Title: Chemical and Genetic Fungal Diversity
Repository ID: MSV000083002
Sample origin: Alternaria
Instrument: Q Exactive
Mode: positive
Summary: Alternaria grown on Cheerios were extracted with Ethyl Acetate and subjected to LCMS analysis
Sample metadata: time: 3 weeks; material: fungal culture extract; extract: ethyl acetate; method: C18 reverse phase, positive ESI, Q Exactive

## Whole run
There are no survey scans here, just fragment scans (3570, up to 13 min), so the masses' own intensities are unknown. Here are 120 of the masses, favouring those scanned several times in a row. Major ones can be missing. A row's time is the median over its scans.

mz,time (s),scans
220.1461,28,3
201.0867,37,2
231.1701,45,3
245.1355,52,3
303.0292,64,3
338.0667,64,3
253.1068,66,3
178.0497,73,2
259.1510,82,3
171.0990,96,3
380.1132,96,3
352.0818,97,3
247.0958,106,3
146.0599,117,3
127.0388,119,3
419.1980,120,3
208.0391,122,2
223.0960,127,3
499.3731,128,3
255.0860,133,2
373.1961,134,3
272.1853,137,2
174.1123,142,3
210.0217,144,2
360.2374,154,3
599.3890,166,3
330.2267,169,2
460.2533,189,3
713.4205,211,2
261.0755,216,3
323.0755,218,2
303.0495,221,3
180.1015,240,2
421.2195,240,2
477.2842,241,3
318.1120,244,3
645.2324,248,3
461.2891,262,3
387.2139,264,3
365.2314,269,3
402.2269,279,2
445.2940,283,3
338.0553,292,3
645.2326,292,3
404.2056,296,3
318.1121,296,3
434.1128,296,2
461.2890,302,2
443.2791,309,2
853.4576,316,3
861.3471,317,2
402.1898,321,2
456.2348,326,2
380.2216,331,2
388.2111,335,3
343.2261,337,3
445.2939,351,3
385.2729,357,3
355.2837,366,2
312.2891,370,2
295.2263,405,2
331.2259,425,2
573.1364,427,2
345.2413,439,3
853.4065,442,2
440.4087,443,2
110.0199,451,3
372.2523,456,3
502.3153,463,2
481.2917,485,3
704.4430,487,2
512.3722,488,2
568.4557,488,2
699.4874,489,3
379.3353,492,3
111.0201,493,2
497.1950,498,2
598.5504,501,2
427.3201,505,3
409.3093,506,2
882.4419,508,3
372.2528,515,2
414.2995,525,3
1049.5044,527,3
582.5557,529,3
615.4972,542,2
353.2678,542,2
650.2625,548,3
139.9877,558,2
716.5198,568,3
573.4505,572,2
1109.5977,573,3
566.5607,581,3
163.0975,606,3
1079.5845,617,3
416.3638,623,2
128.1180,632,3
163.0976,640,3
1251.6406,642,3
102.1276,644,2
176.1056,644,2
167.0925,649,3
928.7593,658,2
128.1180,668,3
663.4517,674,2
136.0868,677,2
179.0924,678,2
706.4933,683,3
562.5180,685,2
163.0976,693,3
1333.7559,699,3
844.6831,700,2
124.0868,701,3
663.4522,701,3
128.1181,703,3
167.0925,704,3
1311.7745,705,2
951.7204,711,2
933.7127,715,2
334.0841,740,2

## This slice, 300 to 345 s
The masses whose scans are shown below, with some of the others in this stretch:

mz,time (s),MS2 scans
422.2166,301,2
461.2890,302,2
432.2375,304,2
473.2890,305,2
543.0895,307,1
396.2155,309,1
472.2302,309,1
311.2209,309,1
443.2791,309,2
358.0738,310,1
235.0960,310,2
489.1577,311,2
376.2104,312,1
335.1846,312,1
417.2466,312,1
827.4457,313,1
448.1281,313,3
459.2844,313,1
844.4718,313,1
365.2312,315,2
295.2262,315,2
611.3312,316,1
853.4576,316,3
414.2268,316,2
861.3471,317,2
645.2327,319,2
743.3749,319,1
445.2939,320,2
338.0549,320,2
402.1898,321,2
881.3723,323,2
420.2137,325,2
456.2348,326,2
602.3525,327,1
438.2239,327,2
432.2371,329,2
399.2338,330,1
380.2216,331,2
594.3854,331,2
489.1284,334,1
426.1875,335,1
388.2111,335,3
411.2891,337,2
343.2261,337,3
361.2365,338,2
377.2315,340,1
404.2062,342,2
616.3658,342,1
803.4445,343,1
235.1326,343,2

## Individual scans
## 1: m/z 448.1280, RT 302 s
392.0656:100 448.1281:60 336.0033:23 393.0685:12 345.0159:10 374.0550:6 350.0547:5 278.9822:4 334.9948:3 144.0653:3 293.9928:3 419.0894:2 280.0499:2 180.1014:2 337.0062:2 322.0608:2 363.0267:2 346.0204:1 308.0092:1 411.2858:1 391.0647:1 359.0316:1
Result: Reads as metal adduct ion. (p = 0.50)

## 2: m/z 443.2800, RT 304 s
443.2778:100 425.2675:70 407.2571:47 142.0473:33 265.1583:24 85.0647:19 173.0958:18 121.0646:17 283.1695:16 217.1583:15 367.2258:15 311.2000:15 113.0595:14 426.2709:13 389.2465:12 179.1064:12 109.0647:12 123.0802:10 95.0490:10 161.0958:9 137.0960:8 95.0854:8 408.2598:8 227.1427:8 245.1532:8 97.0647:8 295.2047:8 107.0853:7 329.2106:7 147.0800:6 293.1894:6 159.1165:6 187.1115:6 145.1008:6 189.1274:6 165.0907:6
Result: The ion is C27H39O5+. (p = 1.00).
Fragment ions: 443.2778 C27H39O5+ (precursor); 425.2675 C27H37O4+ (H2O lost); 407.2571 C27H35O3+ (2 H2O lost); 389.2465 C27H33O2+ (3 H2O lost); 367.2258 C24H31O3+ (C3H8O2 lost); 329.2106 C21H29O3+ (C6H10O2 lost); 311.2000 C21H27O2+ (C6H12O3 lost); 295.2047 C21H27O+ (C6H12O4 lost); 293.1894 C21H25O+ (C6H14O4 lost); 283.1695 C19H23O2+ (C8H16O3 lost); 265.1583 C19H21O+ (C8H18O4 lost); 245.1532 C16H21O2+ (C11H18O3 lost); 227.1427 C16H19O+; 217.1583 C15H21O+; 189.1274 C13H17O+; 187.1115 C13H15O+; 179.1064 C11H15O2+; 173.0958 C12H13O+; 165.0907 C10H13O2+; 161.0958 C11H13O+; 159.1165 C12H15+; 147.0800 C10H11O+; 145.1008 C11H13+; 137.0960 C9H13O+; 123.0802 C8H11O+; 121.0646 C8H9O+; 113.0595 C6H9O2+; 109.0647 C7H9O+; 107.0853 C8H11+; 97.0647 C6H9O+; 95.0854 C7H11+; 95.0490 C6H7O+; 85.0647 C5H9O+

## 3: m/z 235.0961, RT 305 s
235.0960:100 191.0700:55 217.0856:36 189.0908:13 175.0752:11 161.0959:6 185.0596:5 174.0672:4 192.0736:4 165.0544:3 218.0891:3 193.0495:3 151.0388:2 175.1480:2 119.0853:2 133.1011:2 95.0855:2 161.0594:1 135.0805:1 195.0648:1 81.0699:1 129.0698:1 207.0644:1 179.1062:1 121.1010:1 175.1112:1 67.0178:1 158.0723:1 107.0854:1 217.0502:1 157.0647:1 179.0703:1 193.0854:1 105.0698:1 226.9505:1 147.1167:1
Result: Likely formula C13H14O4 ([M+H]+, ion C13H15O4+). (p = 0.83).
Fragment ions: 235.0960 C13H15O4+ (precursor); 217.0856 C13H13O3+ (H2O lost); 193.0495 C10H9O4+ (C3H6 lost); 191.0700 C11H11O3+ (C2H4O lost); 189.0908 C12H13O2+ (CH2O2 lost); 185.0596 C12H9O2+; 175.0752 C11H11O2+ (C2H4O2 lost); 165.0544 C9H9O3+ (C4H6O lost); 161.0959 C11H13O+ (C2H2O3 lost)

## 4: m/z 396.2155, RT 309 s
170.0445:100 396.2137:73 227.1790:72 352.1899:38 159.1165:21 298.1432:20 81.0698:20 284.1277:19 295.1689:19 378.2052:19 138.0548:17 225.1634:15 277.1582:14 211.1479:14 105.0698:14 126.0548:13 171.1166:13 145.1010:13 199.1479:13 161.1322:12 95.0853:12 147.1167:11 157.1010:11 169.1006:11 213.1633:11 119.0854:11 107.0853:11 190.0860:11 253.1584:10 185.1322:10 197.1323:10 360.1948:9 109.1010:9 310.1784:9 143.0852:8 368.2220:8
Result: Mass differences fit H2O to 378.2052. Tentative formulas, best first: C24H30NO4+ 0.85. Assuming C24H30NO4+: assigned product ions: 378.2052 C24H28NO3+, 368.2220 C23H30NO3+, 360.1948 C24H26NO2+, 352.1899 C22H26NO3+, 298.1432 C18H20NO3+, 295.1689 C20H23O2+, 284.1277 C17H18NO3+, 277.1582 C20H21O+, 253.1584 C18H21O+, 227.1790 C17H23+, 225.1634 C17H21+, 213.1633 C16H21+, 211.1479 C16H19+, 199.1479 C15H19+, 197.1323 C15H17+, 190.0860 C11H12NO2+, 185.1322 C14H17+, 171.1166 C13H15+, 170.0445 C7H8NO4+, 169.1006 C13H13+, 161.1322 C12H17+, 159.1165 C12H15+, 157.1010 C12H13+, 147.1167 C11H15+, 145.1010 C11H13+, 143.0852 C11H11+, 138.0548 C7H8NO2+, 126.0548 C6H8NO2+, 119.0854 C9H11+, 109.1010 C8H13+, 107.0853 C8H11+, 105.0698 C8H9+, 95.0853 C7H11+, 81.0698 C6H9+. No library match.

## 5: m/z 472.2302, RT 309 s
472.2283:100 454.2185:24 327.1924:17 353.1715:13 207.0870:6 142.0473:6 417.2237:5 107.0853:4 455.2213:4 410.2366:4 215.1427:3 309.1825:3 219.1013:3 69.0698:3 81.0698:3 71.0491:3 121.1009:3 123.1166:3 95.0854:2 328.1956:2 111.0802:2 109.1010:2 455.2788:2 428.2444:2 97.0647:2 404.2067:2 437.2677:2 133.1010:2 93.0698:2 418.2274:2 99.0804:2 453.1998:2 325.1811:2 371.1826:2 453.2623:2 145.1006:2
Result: Likely formula C24H35NO7 ([M+Na]+, ion C24H35NNaO7+). (p = 0.88).
Fragment ions: 472.2283 C24H35NNaO7+ (precursor); 454.2185 C24H33NNaO6+ (H2O lost); 417.2237 C22H34NaO6+ (C2HNO lost); 404.2067 C22H30NO6+ (C2H5NaO lost); 371.1826 C20H28NaO5+ (C4H7NO2 lost); 353.1715 C20H26NaO4+ (C4H9NO3 lost); 327.1924 C19H28NaO3+ (C5H7NO4 lost); 309.1825 C19H26NaO2+ (C5H9NO5 lost); 219.1013 C13H15O3+; 215.1427 C15H19O+; 207.0870 C8H15O6+; 145.1006 C11H13+; 142.0473 C4H9NNaO3+; 133.1010 C10H13+; 123.1166 C9H15+; 121.1009 C9H13+; 111.0802 C7H11O+; 109.1010 C8H13+; 107.0853 C8H11+; 99.0804 C6H11O+; 97.0647 C6H9O+; 95.0854 C7H11+; 93.0698 C7H9+; 81.0698 C6H9+; 71.0491 C4H7O+; 69.0698 C5H9+

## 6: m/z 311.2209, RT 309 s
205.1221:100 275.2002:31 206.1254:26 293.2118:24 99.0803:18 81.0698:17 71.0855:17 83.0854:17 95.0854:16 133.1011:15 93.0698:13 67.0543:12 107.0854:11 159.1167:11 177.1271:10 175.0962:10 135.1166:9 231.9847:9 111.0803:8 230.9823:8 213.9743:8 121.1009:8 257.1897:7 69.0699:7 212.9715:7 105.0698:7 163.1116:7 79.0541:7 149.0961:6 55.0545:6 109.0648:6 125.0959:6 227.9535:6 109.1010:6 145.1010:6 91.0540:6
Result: The ion is C18H31O4+. (p = 1.00).
Fragment ions: 275.2002 C18H27O2+ (2 H2O lost); 257.1897 C18H25O+ (3 H2O lost); 177.1271 C12H17O+ (C6H14O3 lost); 175.0962 C8H15O4+ (C10H16 lost); 163.1116 C11H15O+ (C7H16O3 lost); 159.1167 C12H15+; 149.0961 C10H13O+ (C8H18O3 lost); 145.1010 C11H13+; 135.1166 C10H15+ (C8H16O4 lost); 133.1011 C10H13+ (C8H18O4 lost); 125.0959 C8H13O+ (C10H18O3 lost); 121.1009 C9H13+ (C9H18O4 lost); 111.0803 C7H11O+; 109.1010 C8H13+; 109.0648 C7H9O+; 107.0854 C8H11+; 105.0698 C8H9+; 99.0803 C6H11O+; 95.0854 C7H11+; 93.0698 C7H9+; 91.0540 C7H7+; 83.0854 C6H11+; 81.0698 C6H9+; 79.0541 C6H7+; 71.0855 C5H11+; 69.0699 C5H9+; 67.0543 C5H7+; 55.0545 C4H7+

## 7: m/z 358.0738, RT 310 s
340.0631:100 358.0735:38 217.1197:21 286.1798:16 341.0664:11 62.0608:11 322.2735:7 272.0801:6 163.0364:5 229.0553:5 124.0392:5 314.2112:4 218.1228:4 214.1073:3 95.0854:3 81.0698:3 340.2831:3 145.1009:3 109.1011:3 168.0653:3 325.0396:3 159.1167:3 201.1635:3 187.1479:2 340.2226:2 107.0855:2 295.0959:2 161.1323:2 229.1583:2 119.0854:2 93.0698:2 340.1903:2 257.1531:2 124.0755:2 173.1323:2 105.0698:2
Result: Mass differences fit H2O to 340.0631. Tentative formulas, best first: C12H17NNaO10+ 0.42. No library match.

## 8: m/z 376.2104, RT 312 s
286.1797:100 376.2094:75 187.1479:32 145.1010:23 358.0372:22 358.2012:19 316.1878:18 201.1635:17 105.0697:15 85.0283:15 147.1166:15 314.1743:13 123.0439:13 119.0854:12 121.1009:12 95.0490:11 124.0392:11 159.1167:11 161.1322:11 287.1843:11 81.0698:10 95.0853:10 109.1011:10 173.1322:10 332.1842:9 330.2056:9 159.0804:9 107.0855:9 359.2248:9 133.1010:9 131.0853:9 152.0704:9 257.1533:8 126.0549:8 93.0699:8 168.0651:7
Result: Tentative formulas, best first: C21H30NO5+ 0.87. The first would be C21H29NO5 as [M+H]+. Assuming C21H30NO5+: peaks explained: 358.2012 C21H28NO4+, 332.1842 C19H26NO4+, 330.2056 C20H28NO3+, 314.1743 C19H24NO3+, 286.1797 C18H24NO2+, 257.1533 C17H21O2+, 201.1635 C15H21+, 187.1479 C14H19+, 173.1322 C13H17+, 168.0651 C8H10NO3+, 161.1322 C12H17+, 159.1167 C12H15+, 159.0804 C11H11O+, 152.0704 C8H10NO2+, 147.1166 C11H15+, 145.1010 C11H13+, 133.1010 C10H13+, 131.0853 C10H11+, 126.0549 C6H8NO2+, 124.0392 C6H6NO2+, 123.0439 C7H7O2+, 121.1009 C9H13+, 119.0854 C9H11+, 109.1011 C8H13+, 107.0855 C8H11+, 105.0697 C8H9+, 95.0853 C7H11+, 95.0490 C6H7O+, 93.0699 C7H9+, 85.0283 C4H5O2+, 81.0698 C6H9+. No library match.

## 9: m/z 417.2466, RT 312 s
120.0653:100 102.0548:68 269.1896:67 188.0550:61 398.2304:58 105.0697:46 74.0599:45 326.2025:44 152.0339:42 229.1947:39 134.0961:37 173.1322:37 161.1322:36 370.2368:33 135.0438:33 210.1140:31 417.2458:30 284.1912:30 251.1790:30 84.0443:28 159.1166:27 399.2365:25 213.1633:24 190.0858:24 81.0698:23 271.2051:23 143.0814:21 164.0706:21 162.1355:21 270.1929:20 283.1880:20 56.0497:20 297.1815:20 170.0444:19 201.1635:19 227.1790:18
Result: Ion formula probably C24H34NO5+. What was isolated is the M+1 isotope of that ion. (p = 0.66)

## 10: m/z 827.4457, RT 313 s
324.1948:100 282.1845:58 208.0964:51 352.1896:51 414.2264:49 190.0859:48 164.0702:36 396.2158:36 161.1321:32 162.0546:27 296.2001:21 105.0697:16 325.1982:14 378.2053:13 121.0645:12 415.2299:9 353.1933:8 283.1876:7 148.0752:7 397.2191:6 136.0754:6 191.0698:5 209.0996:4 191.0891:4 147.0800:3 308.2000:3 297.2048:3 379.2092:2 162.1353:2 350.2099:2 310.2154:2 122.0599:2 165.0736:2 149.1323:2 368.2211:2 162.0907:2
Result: Ion formula probably C48H63N2O10+. (p = 0.77).
Fragment ions: 414.2264 C24H32NO5+; 396.2158 C24H30NO4+; 378.2053 C24H28NO3+; 352.1896 C22H26NO3+; 324.1948 C21H26NO2+; 296.2001 C20H26NO+; 282.1845 C19H24NO+; 208.0964 C11H14NO3+; 191.0698 C11H11O3+; 190.0859 C11H12NO2+; 164.0702 C9H10NO2+; 162.0546 C9H8NO2+; 161.1321 C12H17+; 148.0752 C9H10NO+; 136.0754 C8H10NO+; 121.0645 C8H9O+; 105.0697 C8H9+

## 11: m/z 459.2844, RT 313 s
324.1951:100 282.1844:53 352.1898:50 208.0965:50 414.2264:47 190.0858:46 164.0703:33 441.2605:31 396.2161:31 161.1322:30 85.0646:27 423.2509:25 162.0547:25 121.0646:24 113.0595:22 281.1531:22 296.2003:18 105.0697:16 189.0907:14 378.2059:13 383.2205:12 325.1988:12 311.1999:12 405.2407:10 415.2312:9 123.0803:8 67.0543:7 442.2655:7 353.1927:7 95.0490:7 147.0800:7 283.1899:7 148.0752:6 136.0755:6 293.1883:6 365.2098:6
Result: Ion formula probably C26H39N2O5+. (p = 0.77).
Fragment ions: 414.2264 C24H32NO5+ (C2H7N lost); 396.2161 C24H30NO4+; 383.2205 C24H31O4+ (C2H8N2O lost); 378.2059 C24H28NO3+; 365.2098 C24H29O3+; 324.1951 C21H26NO2+ (C5H13NO3 lost); 311.1999 C21H27O2+ (C5H12N2O3 lost); 296.2003 C20H26NO+ (C6H13NO4 lost); 282.1844 C19H24NO+ (C7H15NO4 lost); 281.1531 C19H21O2+ (C7H18N2O3 lost); 208.0965 C11H14NO3+; 190.0858 C11H12NO2+; 189.0907 C12H13O2+; 164.0703 C9H10NO2+; 162.0547 C9H8NO2+; 161.1322 C12H17+; 148.0752 C9H10NO+; 147.0800 C10H11O+; 136.0755 C8H10NO+; 123.0803 C8H11O+; 121.0646 C8H9O+; 113.0595 C6H9O2+; 105.0697 C8H9+; 95.0490 C6H7O+; 85.0646 C5H9O+; 67.0543 C5H7+

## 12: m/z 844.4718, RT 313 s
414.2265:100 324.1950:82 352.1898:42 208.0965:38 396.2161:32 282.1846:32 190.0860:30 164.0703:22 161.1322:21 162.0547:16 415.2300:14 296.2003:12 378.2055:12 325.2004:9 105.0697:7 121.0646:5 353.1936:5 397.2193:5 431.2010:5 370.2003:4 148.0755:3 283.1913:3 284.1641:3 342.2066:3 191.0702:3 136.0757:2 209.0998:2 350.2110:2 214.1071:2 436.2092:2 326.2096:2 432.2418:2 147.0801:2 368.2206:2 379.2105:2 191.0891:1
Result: Ion formula probably C48H66N3O10+. Another ion of the same compound would help confirm this. (p = 0.72).
Fragment ions: 414.2265 C24H32NO5+; 396.2161 C24H30NO4+; 378.2055 C24H28NO3+; 370.2003 C22H28NO4+; 352.1898 C22H26NO3+; 324.1950 C21H26NO2+; 296.2003 C20H26NO+; 282.1846 C19H24NO+; 208.0965 C11H14NO3+; 190.0860 C11H12NO2+; 164.0703 C9H10NO2+; 162.0547 C9H8NO2+; 161.1322 C12H17+; 121.0646 C8H9O+; 105.0697 C8H9+

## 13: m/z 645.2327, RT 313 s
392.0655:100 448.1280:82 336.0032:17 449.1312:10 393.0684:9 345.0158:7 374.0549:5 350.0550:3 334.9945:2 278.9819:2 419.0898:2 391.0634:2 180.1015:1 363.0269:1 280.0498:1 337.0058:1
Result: Ion formula probably C33H39O13+. What was isolated is the M+2 isotope of that ion.

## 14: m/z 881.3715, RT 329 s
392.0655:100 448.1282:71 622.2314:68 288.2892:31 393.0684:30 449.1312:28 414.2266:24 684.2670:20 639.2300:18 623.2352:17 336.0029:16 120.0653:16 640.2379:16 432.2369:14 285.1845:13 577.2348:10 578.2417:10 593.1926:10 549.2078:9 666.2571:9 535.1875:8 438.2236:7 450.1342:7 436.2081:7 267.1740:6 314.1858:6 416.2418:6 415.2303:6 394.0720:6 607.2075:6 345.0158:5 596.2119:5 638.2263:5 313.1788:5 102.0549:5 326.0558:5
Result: Low-mass fragments fit 120.0653 C4H10NO3+, 102.0549 C4H8NO2+. No formula scored well. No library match.

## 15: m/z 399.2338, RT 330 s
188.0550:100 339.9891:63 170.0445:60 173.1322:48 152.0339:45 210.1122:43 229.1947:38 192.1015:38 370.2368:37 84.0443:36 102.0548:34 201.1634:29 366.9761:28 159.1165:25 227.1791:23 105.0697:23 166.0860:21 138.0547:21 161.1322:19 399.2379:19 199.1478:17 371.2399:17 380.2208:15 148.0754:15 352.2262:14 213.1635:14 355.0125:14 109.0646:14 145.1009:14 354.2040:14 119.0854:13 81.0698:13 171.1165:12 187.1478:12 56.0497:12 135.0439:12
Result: Low-mass fragments fit 173.1322 C13H17+, 171.1165 C13H15+, 170.0445 C7H8NO4+, 166.0860 C9H12NO2+, 161.1322 C12H17+, 159.1165 C12H15+, 145.1009 C11H13+, 138.0547 C7H8NO2+, 119.0854 C9H11+, 109.0646 C7H9O+, 105.0697 C8H9+, 102.0548 C4H8NO2+, 84.0443 C4H6NO+, 81.0698 C6H9+, 56.0497 C3H6N+. Often a marker: 84.0443 (glutamate or glutamine fragment); isomers are possible. No formula scored well. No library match.

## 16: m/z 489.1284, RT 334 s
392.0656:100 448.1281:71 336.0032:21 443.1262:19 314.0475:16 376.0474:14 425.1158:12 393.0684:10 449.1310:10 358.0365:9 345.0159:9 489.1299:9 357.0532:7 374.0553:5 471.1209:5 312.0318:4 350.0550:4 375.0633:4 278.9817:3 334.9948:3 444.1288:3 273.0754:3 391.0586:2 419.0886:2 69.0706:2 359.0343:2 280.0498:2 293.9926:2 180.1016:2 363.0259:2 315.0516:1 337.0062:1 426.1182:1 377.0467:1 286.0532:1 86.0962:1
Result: Likely formula C23H27ClO8 ([M+Na]+, ion C23H27ClNaO8+). Another ion of the same compound would help confirm this. (p = 0.84).
Fragment ions: 489.1299 C23H27ClNaO8+ (precursor); 448.1281 C23H25ClO7+•; 392.0656 C19H17ClO7+•; 336.0032 C15H9ClO7+•

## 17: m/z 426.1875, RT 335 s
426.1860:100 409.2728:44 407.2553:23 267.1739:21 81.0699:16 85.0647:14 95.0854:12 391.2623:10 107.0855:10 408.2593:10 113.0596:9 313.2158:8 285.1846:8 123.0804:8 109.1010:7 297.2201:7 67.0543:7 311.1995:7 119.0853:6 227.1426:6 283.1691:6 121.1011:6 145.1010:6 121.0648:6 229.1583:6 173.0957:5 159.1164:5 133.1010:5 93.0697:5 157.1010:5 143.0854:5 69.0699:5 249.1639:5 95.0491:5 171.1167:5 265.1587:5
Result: Likely formula C22H29NO6 ([M+Na]+, ion C22H29NNaO6+). Another ion of the same compound would help confirm this. (p = 0.86).
Fragment ions: 426.1860 C22H29NNaO6+ (precursor); 313.2158 C21H29O2+ (CNNaO4 lost); 311.1995 C21H27O2+ (CH2NNaO4 lost); 285.1846 C19H25O2+ (C3H4NNaO4 lost); 283.1691 C19H23O2+ (C3H6NNaO4 lost); 267.1739 C19H23O+ (C3H6NNaO5 lost); 265.1587 C19H21O+ (C3H8NNaO5 lost); 249.1639 C19H21+ (C3H8NNaO6 lost); 229.1583 C16H21O+ (C6H8NNaO5 lost); 227.1426 C16H19O+ (C6H10NNaO5 lost); 173.0957 C12H13O+; 171.1167 C13H15+; 159.1164 C12H15+; 157.1010 C12H13+; 145.1010 C11H13+; 143.0854 C11H11+; 133.1010 C10H13+; 123.0804 C8H11O+; 121.1011 C9H13+; 121.0648 C8H9O+; 119.0853 C9H11+; 113.0596 C6H9O2+; 109.1010 C8H13+; 107.0855 C8H11+; 95.0854 C7H11+; 95.0491 C6H7O+; 93.0697 C7H9+; 85.0647 C5H9O+; 81.0699 C6H9+; 69.0699 C5H9+; 67.0543 C5H7+

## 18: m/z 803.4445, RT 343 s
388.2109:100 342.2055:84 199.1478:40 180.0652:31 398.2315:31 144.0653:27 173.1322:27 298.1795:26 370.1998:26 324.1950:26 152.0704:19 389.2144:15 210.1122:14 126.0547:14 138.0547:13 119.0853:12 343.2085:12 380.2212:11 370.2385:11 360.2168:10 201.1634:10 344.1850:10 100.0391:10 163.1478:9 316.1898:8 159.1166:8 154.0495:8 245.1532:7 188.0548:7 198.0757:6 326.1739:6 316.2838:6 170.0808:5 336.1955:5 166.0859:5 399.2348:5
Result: Low-mass fragments fit 173.1322 C13H17+, 170.0808 C8H12NO3+, 163.1478 C12H19+, 159.1166 C12H15+, 154.0495 C7H8NO3+, 152.0704 C8H10NO2+, 144.0653 C6H10NO3+, 138.0547 C7H8NO2+, 126.0547 C6H8NO2+, 119.0853 C9H11+, 100.0391 C4H6NO2+. No formula scored well. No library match.

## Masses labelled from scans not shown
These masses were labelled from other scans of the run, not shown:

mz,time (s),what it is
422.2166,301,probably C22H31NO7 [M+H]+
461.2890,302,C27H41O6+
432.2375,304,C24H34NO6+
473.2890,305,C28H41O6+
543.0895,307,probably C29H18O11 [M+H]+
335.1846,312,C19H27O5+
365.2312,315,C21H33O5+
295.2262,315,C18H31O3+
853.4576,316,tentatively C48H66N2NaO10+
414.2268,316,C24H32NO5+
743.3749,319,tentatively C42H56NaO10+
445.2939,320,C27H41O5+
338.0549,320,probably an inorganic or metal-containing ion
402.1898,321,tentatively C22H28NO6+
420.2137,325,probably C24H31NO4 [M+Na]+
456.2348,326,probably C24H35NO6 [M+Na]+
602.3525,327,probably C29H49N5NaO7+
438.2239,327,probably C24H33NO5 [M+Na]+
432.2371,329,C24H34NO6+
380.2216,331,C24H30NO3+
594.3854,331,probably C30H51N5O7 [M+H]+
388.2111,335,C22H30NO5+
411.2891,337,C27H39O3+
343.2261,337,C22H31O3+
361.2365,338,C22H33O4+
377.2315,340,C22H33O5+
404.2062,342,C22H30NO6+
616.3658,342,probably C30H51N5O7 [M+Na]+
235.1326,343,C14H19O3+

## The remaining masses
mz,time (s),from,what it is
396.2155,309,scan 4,not assigned
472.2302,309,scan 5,probably C24H35NO7 [M+Na]+
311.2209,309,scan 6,C18H31O4+
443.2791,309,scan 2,C27H39O5+
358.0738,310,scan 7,not assigned
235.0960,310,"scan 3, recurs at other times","probably C13H14O4 [M+H]+ (perhaps background, or a peak's tail)"
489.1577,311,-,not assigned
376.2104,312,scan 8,not assigned
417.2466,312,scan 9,perhaps an isotope peak of C24H34NO5+
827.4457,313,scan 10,tentatively C48H63N2O10+
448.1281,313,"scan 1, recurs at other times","probably a metal adduct ion (perhaps background, or a peak's tail)"
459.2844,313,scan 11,tentatively C26H39N2O5+
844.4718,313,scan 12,tentatively C48H66N3O10+
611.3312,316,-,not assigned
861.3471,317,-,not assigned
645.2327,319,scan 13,perhaps an isotope peak of C33H39O13+
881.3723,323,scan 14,not assigned
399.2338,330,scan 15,not assigned
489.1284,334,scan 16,probably C23H27ClO8 [M+Na]+
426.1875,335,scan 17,probably C22H29NO6 [M+Na]+
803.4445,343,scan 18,not assigned